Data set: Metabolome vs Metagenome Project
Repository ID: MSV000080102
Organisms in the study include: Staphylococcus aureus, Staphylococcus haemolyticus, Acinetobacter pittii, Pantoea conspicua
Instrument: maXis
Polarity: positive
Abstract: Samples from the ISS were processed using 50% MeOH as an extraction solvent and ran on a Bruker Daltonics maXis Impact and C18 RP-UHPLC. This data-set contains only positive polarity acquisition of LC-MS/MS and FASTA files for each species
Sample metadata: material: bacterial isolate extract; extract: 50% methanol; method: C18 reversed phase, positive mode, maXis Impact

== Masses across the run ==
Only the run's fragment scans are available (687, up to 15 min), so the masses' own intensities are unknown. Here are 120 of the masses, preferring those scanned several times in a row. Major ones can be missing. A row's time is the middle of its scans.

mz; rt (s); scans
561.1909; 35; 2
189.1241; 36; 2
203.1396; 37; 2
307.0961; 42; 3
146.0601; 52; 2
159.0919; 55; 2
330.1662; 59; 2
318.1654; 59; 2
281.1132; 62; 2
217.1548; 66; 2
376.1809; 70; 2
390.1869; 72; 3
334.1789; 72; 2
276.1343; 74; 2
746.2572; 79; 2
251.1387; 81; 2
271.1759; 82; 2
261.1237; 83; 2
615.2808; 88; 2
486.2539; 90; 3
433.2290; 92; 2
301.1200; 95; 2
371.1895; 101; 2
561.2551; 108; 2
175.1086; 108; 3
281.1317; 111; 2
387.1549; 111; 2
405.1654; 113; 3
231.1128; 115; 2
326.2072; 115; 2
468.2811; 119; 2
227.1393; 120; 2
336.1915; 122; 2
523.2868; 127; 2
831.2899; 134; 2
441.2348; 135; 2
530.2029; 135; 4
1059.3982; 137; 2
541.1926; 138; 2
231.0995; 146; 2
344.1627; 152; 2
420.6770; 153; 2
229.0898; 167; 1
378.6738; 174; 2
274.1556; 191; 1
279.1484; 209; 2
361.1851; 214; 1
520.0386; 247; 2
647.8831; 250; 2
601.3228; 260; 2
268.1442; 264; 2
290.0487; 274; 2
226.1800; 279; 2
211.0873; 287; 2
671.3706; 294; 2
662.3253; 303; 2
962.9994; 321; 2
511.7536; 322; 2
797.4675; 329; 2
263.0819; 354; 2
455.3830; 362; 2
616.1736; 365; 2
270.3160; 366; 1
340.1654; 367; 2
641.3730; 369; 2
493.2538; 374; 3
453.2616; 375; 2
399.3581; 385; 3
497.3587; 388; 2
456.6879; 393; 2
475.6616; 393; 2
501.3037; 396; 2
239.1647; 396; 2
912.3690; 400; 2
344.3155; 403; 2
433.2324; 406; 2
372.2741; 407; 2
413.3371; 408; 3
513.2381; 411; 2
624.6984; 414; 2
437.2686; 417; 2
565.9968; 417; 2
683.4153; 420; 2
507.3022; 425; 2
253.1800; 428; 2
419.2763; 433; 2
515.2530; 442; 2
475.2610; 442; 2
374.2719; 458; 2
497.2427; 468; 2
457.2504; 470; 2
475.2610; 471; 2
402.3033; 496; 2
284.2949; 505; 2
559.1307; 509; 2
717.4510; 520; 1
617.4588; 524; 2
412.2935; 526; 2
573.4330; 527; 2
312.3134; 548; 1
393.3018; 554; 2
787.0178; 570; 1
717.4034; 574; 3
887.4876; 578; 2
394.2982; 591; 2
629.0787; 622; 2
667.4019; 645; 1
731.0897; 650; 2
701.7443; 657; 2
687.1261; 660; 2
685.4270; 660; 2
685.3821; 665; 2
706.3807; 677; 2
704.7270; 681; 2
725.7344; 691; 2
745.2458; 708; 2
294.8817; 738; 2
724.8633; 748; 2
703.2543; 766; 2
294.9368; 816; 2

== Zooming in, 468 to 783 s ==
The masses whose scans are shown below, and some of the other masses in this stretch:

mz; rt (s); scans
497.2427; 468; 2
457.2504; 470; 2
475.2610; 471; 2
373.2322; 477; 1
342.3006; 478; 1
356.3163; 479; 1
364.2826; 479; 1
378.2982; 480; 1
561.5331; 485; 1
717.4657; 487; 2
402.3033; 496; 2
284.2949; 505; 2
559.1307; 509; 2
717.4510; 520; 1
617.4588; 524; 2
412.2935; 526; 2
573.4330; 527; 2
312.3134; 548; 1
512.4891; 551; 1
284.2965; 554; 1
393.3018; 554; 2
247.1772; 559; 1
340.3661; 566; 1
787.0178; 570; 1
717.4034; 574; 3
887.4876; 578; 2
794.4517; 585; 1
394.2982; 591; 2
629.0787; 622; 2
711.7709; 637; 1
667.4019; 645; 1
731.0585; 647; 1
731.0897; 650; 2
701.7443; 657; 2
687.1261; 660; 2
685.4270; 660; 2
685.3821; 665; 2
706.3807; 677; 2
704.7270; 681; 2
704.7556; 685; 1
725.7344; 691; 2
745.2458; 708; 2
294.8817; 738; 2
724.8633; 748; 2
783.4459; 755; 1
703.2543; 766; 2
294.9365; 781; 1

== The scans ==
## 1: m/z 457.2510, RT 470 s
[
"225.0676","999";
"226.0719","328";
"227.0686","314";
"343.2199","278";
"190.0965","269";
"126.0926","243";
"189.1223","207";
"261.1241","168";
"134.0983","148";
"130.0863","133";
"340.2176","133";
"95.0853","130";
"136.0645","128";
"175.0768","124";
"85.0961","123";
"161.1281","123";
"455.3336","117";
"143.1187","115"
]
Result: Fragments with one fitting formula: 143.1187 C7H15N2O+, 130.0863 C6H12NO2+, 95.0853 C7H11+.

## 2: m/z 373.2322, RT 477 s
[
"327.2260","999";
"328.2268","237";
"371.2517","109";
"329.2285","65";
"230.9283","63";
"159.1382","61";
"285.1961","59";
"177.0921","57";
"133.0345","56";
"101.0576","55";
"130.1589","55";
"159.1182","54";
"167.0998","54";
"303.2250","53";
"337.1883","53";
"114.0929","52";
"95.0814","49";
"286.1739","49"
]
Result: Mass differences fit CH2O2 to 327.2260. Fragments with one fitting formula: 159.1382 C9H19O2+, 130.1589 C8H20N+.

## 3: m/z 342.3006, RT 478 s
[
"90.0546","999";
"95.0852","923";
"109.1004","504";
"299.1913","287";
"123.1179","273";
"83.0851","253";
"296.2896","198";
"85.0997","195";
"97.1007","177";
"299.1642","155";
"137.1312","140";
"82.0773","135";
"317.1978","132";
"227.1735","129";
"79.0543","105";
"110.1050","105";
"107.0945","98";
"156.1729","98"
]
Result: Assigned product ions: 109.1004 C8H13+, 95.0852 C7H11+, 90.0546 C3H8NO2+. The ion is C20H40NO3+. Likely class: Carboxylic acids and derivatives.

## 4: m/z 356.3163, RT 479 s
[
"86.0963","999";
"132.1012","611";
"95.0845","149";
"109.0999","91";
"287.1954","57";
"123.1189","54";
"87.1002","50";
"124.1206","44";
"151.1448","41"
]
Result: The ion is C21H42NO3+. A better scan would help confirm this.
Structure candidates for C21H41NO3 [M+H]+, most likely first: 0.08 GABA-C17:0, CCCCCCCCCCCCCCCCC(=O)NCCCC(=O)O (in silico) | 0.92 not listed

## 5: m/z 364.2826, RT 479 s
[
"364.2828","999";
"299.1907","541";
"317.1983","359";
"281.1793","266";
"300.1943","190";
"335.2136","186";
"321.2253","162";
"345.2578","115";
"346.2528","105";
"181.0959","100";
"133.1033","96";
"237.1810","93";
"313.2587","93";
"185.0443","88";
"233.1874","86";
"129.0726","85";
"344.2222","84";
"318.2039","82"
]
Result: The ion is C20H39NNaO3+. Another ion of the same compound would help confirm this. Some main peaks are unassigned, so the spectrum may be mixed.

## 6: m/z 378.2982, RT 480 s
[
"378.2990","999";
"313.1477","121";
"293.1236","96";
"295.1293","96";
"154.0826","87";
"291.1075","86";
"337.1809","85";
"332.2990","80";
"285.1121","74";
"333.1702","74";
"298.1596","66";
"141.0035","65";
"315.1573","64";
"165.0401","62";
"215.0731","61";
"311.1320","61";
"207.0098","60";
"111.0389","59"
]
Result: The ion is C21H41NNaO3+. Another ion of the same compound would help confirm this.

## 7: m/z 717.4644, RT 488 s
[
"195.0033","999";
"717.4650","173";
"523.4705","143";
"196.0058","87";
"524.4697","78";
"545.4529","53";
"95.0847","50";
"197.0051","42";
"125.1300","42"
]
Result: Ion formula probably C36H71NaO10P+.

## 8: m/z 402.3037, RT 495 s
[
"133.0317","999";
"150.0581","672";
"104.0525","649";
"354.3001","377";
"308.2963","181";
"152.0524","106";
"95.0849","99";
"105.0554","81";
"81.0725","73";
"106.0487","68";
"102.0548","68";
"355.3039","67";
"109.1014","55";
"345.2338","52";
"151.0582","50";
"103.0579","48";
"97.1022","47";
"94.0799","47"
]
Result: Assigned ions: 354.3001 C21H40NO3+, 308.2963 C20H38NO+, 152.0524 C8H10NS+, 150.0581 C5H12NO2S+, 133.0317 C5H9O2S+, 104.0525 C4H10NS+. C22H44NO3S+; most likely C22H43NO3S as [M+H]+. No structure assigned.

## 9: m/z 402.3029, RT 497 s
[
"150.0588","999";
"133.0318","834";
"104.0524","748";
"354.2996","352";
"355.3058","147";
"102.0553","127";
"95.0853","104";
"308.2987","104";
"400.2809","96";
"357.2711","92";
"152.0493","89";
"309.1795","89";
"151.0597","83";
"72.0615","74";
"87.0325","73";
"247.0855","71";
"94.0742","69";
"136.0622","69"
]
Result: Assigned product ions: 354.2996 C21H40NO3+, 150.0588 C5H12NO2S+, 133.0318 C5H9O2S+, 104.0524 C4H10NS+. C22H44NO3S+; most likely C22H43NO3S as [M+H]+. No structure assigned. Likely class: Carboxylic acids and derivatives.

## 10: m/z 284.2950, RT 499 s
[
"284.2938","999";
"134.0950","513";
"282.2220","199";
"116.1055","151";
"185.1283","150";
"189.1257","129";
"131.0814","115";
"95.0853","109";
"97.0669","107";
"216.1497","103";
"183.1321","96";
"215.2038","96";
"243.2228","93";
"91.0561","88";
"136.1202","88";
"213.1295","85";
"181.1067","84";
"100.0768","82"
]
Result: Ion formula probably C18H38NO+.

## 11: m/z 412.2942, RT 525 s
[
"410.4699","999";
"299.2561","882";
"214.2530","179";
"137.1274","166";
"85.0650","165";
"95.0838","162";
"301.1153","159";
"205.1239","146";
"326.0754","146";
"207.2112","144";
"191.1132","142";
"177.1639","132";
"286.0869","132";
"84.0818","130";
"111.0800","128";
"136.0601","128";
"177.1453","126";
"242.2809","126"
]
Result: Fragments with one fitting formula: 85.0650 C5H9O+.

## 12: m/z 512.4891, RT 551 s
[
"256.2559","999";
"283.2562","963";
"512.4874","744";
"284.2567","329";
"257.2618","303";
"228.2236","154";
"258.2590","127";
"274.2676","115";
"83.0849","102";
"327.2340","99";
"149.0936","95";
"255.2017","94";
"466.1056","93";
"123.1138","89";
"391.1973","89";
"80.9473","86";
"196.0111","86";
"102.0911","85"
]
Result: Fragments with one fitting formula: 83.0849 C6H11+.

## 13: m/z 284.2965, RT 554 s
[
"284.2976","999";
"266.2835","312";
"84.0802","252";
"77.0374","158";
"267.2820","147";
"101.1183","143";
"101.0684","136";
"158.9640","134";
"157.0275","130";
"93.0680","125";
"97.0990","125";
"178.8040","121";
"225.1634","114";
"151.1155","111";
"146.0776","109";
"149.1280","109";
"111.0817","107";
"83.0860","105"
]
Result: Fragments with one fitting formula: 84.0802 C5H10N+, 83.0860 C6H11+. Possible markers: 84.0802 (lysine or pipecolate immonium).

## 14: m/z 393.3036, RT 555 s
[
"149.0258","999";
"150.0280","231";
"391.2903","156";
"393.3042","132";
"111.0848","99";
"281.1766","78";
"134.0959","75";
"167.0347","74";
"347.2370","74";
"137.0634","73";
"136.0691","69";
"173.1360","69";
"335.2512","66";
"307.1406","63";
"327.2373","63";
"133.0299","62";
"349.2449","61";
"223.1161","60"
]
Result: Fragments with one fitting formula: 134.0959 C9H12N+.

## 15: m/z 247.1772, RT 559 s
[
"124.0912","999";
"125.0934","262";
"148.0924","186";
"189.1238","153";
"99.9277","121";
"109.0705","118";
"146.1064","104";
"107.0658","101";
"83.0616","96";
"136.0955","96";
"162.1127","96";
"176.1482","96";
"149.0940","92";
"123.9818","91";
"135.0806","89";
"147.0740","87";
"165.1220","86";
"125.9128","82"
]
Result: The ion at 124.0912 would be the monomer if this is a proton-bound dimer. Fragments with one fitting formula: 162.1127 C7H16NO3+.

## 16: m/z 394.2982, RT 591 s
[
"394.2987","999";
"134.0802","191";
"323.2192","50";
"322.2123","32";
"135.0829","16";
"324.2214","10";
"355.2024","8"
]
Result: Fragments with one fitting formula: 134.0802 C5H12NO3+. Candidate ion formulas, none certain: C20H44NO4S+, score 0.09.

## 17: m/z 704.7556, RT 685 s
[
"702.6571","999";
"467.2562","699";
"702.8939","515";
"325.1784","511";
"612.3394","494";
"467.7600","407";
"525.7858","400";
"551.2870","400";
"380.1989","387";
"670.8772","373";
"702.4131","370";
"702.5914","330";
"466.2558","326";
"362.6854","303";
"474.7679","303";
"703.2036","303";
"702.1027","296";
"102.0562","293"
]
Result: Ion formula probably C16H5BrCl2KO20+. Some main peaks are unassigned, so the spectrum may be mixed.

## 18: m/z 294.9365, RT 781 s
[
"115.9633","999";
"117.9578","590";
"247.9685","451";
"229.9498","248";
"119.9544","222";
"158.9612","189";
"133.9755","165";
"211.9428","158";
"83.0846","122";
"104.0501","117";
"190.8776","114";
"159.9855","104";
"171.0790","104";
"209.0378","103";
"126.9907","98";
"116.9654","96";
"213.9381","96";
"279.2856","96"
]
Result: Fragments with one fitting formula: 83.0846 C6H11+.

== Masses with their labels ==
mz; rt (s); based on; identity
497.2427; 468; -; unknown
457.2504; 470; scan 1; unknown
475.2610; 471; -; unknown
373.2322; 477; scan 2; unknown
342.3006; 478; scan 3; C20H40NO3+
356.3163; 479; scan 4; probably C21H42NO3+
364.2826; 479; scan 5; probably C20H39NNaO3+ (the spectrum may be mixed)
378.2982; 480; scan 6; probably C21H41NNaO3+
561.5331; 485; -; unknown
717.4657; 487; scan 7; tentatively C36H71NaO10P+
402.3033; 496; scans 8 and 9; probably C22H43NO3S [M+H]+
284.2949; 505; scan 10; tentatively C18H38NO+
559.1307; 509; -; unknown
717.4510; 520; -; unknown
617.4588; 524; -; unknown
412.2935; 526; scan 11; unknown
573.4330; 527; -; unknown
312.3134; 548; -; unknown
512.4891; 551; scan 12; unknown
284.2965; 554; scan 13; unknown
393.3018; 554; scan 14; unknown
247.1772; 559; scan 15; unknown
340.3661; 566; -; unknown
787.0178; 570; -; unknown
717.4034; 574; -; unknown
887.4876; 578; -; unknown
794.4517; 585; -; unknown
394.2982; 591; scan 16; unknown
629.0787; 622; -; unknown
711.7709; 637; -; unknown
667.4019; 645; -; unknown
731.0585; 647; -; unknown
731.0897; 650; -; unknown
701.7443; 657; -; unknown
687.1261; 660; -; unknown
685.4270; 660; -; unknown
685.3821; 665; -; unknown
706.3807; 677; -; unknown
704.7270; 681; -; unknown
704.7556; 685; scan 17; tentatively C16H5BrCl2KO20+ (the spectrum may be mixed)
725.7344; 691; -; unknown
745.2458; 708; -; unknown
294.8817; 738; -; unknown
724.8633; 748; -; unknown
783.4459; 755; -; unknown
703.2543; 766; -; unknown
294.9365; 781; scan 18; unknown